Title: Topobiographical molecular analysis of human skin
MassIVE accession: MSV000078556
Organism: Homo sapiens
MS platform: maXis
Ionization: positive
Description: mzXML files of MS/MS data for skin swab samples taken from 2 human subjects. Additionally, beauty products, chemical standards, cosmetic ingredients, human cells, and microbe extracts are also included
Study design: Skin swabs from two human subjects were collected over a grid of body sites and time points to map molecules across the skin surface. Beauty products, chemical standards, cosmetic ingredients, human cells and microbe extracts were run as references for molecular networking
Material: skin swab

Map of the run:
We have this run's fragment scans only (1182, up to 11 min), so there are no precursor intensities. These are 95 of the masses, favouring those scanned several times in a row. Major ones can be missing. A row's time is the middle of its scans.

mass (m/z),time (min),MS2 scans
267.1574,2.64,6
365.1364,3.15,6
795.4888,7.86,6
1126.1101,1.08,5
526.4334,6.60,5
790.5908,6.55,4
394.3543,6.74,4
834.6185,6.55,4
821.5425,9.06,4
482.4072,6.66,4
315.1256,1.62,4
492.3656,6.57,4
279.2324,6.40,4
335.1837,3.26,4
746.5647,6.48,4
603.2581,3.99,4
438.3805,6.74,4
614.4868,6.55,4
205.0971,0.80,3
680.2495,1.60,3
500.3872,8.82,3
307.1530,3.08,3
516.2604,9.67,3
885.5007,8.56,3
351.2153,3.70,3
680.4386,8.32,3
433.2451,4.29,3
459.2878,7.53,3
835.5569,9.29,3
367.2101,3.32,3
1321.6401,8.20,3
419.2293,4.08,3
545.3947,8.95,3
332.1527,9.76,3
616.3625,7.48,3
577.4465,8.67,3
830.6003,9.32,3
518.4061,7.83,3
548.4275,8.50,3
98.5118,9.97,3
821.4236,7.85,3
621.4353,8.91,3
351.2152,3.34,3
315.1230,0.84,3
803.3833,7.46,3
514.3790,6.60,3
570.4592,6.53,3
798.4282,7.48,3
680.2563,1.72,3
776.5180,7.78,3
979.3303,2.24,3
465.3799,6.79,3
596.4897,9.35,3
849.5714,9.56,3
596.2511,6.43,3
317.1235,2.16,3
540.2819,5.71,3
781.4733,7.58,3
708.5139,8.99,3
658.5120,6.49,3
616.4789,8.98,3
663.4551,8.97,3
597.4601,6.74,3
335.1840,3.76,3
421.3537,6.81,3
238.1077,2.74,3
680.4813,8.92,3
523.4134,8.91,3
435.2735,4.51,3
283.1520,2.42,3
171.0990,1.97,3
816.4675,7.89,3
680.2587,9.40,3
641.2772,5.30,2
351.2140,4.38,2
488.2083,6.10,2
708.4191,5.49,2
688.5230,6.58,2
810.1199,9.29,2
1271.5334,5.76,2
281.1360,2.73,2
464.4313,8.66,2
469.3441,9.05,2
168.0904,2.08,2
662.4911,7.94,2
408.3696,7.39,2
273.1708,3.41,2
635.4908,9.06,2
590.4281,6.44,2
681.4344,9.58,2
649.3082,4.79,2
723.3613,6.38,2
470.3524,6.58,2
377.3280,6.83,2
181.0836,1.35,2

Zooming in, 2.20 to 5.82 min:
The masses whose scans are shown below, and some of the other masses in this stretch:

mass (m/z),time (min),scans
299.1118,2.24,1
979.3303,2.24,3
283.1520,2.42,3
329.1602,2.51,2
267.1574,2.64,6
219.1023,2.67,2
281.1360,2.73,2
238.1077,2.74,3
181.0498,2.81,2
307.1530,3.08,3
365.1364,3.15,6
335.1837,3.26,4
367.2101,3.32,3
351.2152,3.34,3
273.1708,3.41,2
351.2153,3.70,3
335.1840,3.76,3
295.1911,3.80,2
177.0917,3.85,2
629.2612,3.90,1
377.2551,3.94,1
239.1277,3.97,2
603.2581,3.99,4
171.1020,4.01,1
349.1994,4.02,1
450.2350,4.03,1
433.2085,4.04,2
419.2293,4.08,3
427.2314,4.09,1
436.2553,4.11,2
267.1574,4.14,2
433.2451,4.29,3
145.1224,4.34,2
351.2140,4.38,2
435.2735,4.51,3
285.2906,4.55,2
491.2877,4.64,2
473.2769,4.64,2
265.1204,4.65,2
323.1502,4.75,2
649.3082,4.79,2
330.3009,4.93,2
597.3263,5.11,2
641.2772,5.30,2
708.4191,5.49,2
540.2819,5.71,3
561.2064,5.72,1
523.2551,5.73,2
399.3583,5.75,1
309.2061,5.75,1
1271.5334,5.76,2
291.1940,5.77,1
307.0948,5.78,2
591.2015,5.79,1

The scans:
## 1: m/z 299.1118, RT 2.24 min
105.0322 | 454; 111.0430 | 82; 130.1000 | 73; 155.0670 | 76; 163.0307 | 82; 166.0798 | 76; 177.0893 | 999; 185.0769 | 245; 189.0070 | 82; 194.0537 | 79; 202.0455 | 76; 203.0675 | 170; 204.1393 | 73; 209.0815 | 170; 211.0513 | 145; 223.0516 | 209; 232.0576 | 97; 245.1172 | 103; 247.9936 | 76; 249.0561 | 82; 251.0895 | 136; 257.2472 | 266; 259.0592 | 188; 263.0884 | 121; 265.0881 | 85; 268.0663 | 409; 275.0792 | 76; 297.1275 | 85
Ion formula C14H19O7+; adduct and structure open. Another ion of the same compound would help confirm this.
Peaks:
- 105.0322 C7H5O+
- 111.0430 C6H7O2+
- 177.0893 C11H13O2+
- 203.0675 C12H11O3+
- 209.0815 C11H13O4+ loss of C3H6O3
- 251.0895 C13H15O5+ loss of CH4O2
- 263.0884 C14H15O5+ loss of 2 H2O

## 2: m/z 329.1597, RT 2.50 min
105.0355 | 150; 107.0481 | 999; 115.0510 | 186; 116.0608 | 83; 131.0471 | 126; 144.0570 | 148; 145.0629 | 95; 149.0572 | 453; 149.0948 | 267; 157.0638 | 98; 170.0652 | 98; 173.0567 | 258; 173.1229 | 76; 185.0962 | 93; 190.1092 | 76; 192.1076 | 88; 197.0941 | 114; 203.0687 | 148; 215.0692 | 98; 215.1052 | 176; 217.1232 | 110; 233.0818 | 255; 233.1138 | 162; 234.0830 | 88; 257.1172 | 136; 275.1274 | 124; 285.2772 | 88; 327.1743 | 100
Likely formula C16H24O7 ([M+H]+, ion C16H25O7+).
Peaks:
- 107.0481 C7H7O+
- 131.0471 C9H7O+
- 145.0629 C10H9O+
- 149.0572 C9H9O2+
- 149.0948 C10H13O+
- 157.0638 C11H9O+
- 173.0567 C11H9O2+
- 185.0962 C13H13O+
- 197.0941 C14H13O+
- 215.0692 C13H11O3+
- 215.1052 C14H15O2+
- 217.1232 C14H17O2+
- 233.0818 C13H13O4+
- 233.1138 C14H17O3+
- 257.1172 C16H17O3+
- 275.1274 C16H19O4+ loss of 3 H2O
Structure candidates for C16H24O7 [M+H]+, most likely first:
- Rhododendrin, CC(CCc1ccc(O)cc1)OC1OC(CO)C(O)C(O)C1O: 0.47
- CC(O)CCc1ccc(OC2OC(CO)C(O)C(O)C2O)cc1: 0.10
- something else: 0.43

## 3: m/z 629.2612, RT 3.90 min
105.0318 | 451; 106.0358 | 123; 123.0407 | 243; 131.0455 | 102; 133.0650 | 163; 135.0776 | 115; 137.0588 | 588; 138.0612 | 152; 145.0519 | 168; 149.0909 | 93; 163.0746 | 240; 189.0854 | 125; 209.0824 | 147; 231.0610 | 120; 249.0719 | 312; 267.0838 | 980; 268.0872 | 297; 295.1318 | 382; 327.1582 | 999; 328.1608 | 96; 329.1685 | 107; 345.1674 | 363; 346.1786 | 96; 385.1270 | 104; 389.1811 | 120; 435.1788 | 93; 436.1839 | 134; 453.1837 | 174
Ion formula probably C33H41O12+.
Peaks:
- 105.0318 C7H5O+
- 133.0650 C9H9O+
- 137.0588 C8H9O2+
- 163.0746 C10H11O2+
- 249.0719 C13H13O5+
- 267.0838 C13H15O6+
- 295.1318 C19H19O3+
- 327.1582 C20H23O4+
- 345.1674 C20H25O5+
- 385.1270 C21H21O7+
- 389.1811 C18H29O9+
- 453.1837 C26H29O7+

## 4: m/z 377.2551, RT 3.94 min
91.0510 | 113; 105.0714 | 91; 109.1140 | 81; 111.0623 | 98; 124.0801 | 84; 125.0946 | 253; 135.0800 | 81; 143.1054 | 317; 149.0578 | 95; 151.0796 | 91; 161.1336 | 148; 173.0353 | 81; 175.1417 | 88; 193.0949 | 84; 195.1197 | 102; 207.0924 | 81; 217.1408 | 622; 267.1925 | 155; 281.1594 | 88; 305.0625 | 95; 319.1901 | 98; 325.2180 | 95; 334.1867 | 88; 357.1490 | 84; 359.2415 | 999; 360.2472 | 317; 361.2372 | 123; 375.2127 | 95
Ion formula probably C19H37O7+.
Peaks:
- 125.0946 C8H13O+
- 135.0800 C9H11O+
- 143.1054 C8H15O2+
- 149.0578 C9H9O2+
- 195.1197 C8H19O5+
- 217.1408 C11H21O4+
- 267.1925 C16H27O3+
- 281.1594 C12H25O7+ loss of C7H12
- 325.2180 C15H33O7+ loss of C4H4
- 359.2415 C19H35O6+ loss of H2O

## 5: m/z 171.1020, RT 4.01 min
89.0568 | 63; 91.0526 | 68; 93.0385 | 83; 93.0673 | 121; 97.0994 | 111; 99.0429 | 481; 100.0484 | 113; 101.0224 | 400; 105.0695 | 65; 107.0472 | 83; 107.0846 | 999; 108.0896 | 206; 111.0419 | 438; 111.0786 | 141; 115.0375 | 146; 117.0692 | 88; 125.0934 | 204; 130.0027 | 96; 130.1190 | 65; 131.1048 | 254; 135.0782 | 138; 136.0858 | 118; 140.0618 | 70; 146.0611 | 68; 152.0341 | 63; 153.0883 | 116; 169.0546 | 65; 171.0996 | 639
Ion formula C9H15O3+; adduct and structure open.
Peaks:
- 91.0526 C7H7+
- 97.0994 C7H13+ loss of C2H2O3
- 99.0429 C5H7O2+ loss of C4H8O
- 101.0224 C4H5O3+ loss of C5H10
- 105.0695 C8H9+
- 107.0472 C7H7O+
- 107.0846 C8H11+ loss of CH2O2 + H2O
- 111.0419 C6H7O2+ loss of C3H8O
- 111.0786 C7H11O+ loss of C2H4O2
- 115.0375 C5H7O3+ loss of C4H8
- 117.0692 C9H9+ loss of 3 H2O
- 135.0782 C9H11O+ loss of 2 H2O
- 153.0883 C9H13O2+ loss of H2O
- 171.0996 C9H15O3+ (precursor)

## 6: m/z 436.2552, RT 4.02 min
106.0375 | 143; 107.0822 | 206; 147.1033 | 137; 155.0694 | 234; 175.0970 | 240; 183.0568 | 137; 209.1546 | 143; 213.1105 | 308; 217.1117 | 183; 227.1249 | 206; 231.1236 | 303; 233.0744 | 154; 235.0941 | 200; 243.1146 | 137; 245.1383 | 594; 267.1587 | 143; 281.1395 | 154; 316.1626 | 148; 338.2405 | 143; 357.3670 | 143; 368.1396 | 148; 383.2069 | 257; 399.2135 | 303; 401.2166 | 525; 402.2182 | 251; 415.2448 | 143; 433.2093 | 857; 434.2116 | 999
Ion formula C20H38NO9+; adduct and structure open. A better scan would help confirm this.

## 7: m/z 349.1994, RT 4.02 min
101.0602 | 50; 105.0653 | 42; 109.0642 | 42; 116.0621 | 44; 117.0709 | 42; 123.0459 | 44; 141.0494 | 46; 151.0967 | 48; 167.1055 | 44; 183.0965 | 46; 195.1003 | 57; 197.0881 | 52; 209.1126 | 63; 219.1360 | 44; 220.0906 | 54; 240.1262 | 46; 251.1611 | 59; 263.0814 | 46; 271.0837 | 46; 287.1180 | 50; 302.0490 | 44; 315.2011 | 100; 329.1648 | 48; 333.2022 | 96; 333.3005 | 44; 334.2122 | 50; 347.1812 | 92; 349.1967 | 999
Ion formula probably C18H30NaO5+. Another ion of the same compound would help confirm this.

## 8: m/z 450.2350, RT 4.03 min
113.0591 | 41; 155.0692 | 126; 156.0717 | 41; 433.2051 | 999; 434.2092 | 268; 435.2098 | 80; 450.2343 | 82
Tentatively 1,4,7,14,17,20-hexaoxacyclohexacosane-8,13,21,26-tetrone, O=C1CCCCC(=O)OCCOCCOC(=O)CCCCC(=O)OCCOCCO1 (C20H32O10, [M+NH4]+).
Peaks:
- 113.0591 C6H9O2+
- 155.0692 C8H11O3+
- 433.2051 C20H33O10+ loss of NH3
- 450.2343 C20H36NO10+ (precursor)
Structure candidates for C20H32O10 [M+NH4]+, most likely first:
- 1,4,7,14,17,20-hexaoxacyclohexacosane-8,13,21,26-tetrone, O=C1CCCCC(=O)OCCOCCOC(=O)CCCCC(=O)OCCOCCO1: 0.51
- C1COC2COC3C(COC23)OCCOCCOC2COC3C(COC23)OCCO1: 0.09
- something else: 0.40

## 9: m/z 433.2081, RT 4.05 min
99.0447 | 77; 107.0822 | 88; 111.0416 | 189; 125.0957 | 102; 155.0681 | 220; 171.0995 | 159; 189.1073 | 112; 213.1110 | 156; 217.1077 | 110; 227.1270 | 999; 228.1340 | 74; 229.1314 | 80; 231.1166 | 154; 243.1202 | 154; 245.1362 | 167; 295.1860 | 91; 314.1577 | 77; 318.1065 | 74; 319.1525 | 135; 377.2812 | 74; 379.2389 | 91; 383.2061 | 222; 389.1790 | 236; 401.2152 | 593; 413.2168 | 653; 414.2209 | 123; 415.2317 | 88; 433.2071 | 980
Elutes with scan 8, and the two masses fit one molecule, C20H32O10, as [M+NH4]+ there and [M+H]+ here. Tentatively 1,4,7,14,17,20-hexaoxacyclohexacosane-8,13,21,26-tetrone, O=C1CCCCC(=O)OCCOCCOC(=O)CCCCC(=O)OCCOCCO1 (C20H32O10, [M+H]+). A better scan would help confirm this.
Peaks:
- 99.0447 C5H7O2+
- 111.0416 C6H7O2+
- 125.0957 C8H13O+
- 155.0681 C8H11O3+
- 171.0995 C9H15O3+
- 213.1110 C11H17O4+
- 217.1077 C10H17O5+
- 227.1270 C12H19O4+
- 231.1166 C18H15+
- 243.1202 C12H19O5+
- 245.1362 C12H21O5+
- 295.1860 C17H27O4+
- 319.1525 C18H23O5+
- 389.1790 C18H29O9+ loss of C2H4O
- 433.2071 C20H33O10+ (precursor)
Structure candidates for C20H32O10 [M+H]+, most likely first:
- 1,4,7,14,17,20-hexaoxacyclohexacosane-8,13,21,26-tetrone, O=C1CCCCC(=O)OCCOCCOC(=O)CCCCC(=O)OCCOCCO1: 0.56
- something else: 0.44

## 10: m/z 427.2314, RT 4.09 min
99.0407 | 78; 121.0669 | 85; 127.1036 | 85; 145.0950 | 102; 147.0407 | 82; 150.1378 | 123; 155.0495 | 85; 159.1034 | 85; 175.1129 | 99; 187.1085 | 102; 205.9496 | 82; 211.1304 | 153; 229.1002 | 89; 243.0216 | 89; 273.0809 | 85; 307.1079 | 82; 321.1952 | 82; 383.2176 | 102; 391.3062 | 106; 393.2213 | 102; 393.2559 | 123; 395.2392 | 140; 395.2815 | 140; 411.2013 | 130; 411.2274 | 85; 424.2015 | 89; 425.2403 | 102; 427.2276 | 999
Ion formula C20H36NaO8+; adduct and structure open. Another ion of the same compound would help confirm this.

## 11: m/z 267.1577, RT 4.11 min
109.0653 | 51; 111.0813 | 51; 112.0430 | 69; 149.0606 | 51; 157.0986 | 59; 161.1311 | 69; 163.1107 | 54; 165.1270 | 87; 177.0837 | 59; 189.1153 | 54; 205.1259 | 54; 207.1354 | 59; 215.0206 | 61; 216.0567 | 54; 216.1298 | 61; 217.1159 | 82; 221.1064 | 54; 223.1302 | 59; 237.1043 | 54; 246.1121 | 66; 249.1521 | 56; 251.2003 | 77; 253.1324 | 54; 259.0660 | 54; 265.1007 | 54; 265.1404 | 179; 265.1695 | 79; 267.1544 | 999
Ion formula probably C15H23O4+. A better scan would help confirm this.

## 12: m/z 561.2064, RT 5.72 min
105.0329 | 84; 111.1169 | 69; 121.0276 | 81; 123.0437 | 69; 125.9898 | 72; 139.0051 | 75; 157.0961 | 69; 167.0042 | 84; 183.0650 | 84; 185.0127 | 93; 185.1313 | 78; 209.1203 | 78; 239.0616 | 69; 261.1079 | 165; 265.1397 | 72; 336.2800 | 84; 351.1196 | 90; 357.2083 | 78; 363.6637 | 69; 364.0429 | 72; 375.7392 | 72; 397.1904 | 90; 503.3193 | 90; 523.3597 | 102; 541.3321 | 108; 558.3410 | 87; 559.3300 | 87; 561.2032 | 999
Ion formula probably C27H38KO10+. Another ion of the same compound would help confirm this.

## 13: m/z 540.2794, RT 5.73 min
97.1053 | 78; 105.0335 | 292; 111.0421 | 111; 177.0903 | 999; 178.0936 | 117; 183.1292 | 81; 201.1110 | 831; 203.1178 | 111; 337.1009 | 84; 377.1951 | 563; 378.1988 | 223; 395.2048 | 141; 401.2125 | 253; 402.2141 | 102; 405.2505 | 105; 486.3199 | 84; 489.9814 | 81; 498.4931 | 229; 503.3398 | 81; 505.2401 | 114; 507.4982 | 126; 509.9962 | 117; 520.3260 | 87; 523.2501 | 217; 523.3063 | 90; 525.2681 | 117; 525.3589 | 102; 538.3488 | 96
Likely formula C27H38O10 ([M+NH4]+, ion C27H42NO10+).
Peaks:
- 105.0335 C7H5O+
- 111.0421 C6H7O2+
- 177.0903 C11H13O2+
- 201.1110 C10H17O4+
- 377.1951 C21H29O6+
- 395.2048 C21H31O7+
- 401.2125 C20H33O8+
- 505.2401 C27H37O9+ loss of H2O + NH3
- 523.2501 C27H39O10+ loss of NH3

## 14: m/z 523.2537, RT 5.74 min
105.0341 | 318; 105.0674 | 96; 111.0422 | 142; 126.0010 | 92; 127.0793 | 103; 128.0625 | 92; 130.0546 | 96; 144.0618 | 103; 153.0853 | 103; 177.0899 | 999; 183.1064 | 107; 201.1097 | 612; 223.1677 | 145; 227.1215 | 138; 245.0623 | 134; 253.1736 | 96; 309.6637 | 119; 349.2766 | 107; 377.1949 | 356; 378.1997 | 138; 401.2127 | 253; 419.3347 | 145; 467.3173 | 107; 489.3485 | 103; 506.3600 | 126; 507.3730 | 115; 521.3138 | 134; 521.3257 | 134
Elutes with scan 13, and together they fit one molecule, C27H38O10, as [M+NH4]+ there and [M+H]+ here. So this ion is probably C27H39O10+.
Peaks:
- 105.0341 C7H5O+
- 105.0674 C8H9+
- 111.0422 C6H7O2+
- 177.0899 C11H13O2+
- 201.1097 C10H17O4+
- 223.1677 C14H23O2+
- 245.0623 C10H13O7+
- 377.1949 C21H29O6+
- 401.2127 C20H33O8+

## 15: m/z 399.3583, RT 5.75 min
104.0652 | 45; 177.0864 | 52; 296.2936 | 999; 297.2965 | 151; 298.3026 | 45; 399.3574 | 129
Ion formula probably C23H47N2O3+.
Peaks:
- 296.2936 C19H38NO+
- 399.3574 C23H47N2O3+ (precursor)
Structure candidates for C23H46N2O3 [M+H]+, most likely first:
- pendecamaine, CCCCCCCCCCCCCCCC(=O)NCCC[N+](C)(C)CC(=O)[O-]: 0.49
- something else: 0.51

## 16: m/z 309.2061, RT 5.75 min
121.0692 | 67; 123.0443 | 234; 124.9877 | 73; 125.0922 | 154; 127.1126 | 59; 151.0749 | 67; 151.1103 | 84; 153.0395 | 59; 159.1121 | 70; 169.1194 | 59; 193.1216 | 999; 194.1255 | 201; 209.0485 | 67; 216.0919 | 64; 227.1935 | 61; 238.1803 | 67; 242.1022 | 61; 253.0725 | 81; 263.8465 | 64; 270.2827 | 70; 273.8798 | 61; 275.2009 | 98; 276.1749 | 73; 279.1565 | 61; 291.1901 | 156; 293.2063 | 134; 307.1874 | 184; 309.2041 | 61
Ion formula probably C18H29O4+. A better scan would help confirm this.
Peaks:
- 123.0443 C7H7O2+
- 127.1126 C8H15O+
- 151.0749 C9H11O2+
- 151.1103 C10H15O+
- 169.1194 C10H17O2+
- 193.1216 C12H17O2+
- 279.1565 C16H23O4+ loss of C2H6
- 309.2041 C18H29O4+ (precursor)

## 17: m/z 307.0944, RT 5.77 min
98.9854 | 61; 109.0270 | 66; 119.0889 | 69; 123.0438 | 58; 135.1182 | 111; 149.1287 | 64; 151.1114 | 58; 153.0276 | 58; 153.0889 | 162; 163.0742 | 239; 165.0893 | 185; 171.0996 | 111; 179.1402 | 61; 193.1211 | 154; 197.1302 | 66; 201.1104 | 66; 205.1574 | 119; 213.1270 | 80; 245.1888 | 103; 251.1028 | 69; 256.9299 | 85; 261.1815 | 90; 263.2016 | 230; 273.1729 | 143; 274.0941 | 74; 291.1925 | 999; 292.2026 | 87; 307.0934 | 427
Ion formula probably C17H16NaO4+. Another ion of the same compound would help confirm this. Much of the strong signal is not assigned to this ion.

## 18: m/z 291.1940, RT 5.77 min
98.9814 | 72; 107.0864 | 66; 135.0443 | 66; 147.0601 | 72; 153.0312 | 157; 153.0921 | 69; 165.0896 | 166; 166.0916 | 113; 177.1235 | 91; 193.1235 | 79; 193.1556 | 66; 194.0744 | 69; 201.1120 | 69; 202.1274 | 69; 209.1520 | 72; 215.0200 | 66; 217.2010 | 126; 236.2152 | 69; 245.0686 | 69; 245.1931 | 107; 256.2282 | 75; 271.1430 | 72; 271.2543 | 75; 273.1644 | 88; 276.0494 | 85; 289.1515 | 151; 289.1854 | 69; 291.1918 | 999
Ion formula probably C18H27O3+. Another ion of the same compound would help confirm this.

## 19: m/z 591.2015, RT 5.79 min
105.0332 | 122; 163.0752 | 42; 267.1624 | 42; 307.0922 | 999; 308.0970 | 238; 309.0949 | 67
Ion formula C34H32NaO8+; adduct and structure open. Likely class: Benzene and substituted derivatives.
Peaks:
- 105.0332 C7H5O+
- 163.0752 C10H11O2+

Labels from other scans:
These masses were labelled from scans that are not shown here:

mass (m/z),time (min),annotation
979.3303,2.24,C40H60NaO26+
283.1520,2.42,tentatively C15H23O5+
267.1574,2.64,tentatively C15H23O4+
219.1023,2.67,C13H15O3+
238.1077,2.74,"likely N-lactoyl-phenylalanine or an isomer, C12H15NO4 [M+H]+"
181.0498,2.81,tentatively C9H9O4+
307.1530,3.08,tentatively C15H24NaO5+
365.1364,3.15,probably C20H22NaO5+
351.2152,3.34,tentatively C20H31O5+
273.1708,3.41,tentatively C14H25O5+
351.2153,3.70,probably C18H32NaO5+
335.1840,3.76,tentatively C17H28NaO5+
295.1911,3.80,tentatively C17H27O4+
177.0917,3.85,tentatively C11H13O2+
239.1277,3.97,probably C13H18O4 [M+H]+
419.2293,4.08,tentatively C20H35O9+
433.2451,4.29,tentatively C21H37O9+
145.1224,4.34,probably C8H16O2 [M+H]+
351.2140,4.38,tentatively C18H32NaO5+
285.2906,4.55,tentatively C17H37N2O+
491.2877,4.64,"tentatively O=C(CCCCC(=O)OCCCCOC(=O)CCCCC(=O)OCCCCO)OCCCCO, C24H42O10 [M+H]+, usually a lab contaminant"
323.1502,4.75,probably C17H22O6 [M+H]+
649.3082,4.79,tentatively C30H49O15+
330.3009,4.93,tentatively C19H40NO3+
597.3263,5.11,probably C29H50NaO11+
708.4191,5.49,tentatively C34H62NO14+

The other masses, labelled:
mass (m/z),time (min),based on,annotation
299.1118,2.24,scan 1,probably C14H19O7+
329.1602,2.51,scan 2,probably C16H24O7 [M+H]+
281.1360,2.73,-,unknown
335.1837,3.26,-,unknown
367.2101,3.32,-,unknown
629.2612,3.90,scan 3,tentatively C33H41O12+
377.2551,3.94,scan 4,tentatively C19H37O7+
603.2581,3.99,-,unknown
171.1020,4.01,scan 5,C9H15O3+
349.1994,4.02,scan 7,tentatively C18H30NaO5+
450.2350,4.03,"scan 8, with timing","probably [M+NH4]+ of the molecule that gives 433.2085 (C20H32O10), usually a lab contaminant"
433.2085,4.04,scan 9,"tentatively 1,4,7,14,17,20-hexaoxacyclohexacosane-8,13,21,26-tetrone, C20H32O10 [M+H]+, usually a lab contaminant"
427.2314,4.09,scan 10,probably C20H36NaO8+
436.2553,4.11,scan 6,probably C20H38NO9+
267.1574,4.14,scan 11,tentatively C15H23O4+
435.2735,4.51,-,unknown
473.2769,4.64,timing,"probably [M+H-H2O]+ of the molecule that gives 491.2877 (C24H42O10), usually a lab contaminant"
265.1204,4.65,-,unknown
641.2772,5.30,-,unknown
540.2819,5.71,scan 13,probably C27H38O10 [M+NH4]+
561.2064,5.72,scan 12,tentatively C27H38KO10+
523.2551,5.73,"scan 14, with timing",probably [M+H]+ of the molecule that gives 540.2819 (C27H38O10)
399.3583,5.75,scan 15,tentatively C23H47N2O3+
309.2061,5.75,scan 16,tentatively C18H29O4+
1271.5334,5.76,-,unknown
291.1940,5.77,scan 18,tentatively C18H27O3+
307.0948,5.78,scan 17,tentatively C17H16NaO4+ (the spectrum may be mixed)
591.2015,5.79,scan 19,C34H32NaO8+

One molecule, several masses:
- At 4.04 min, 2 masses probably come from one molecule, tentatively 1,4,7,14,17,20-hexaoxacyclohexacosane-8,13,21,26-tetrone (C20H32O10), usually a lab contaminant: 433.2085 [M+H]+ and 450.2350 [M+NH4]+.
- At 4.64 min, 2 masses probably come from one molecule, tentatively O=C(CCCCC(=O)OCCCCOC(=O)CCCCC(=O)OCCCCO)OCCCCO (C24H42O10), usually a lab contaminant: 491.2877 [M+H]+ and 473.2769 [M+H-H2O]+.
- At 5.71 min, 2 masses probably come from one molecule, C27H38O10: 540.2819 [M+NH4]+ and 523.2551 [M+H]+.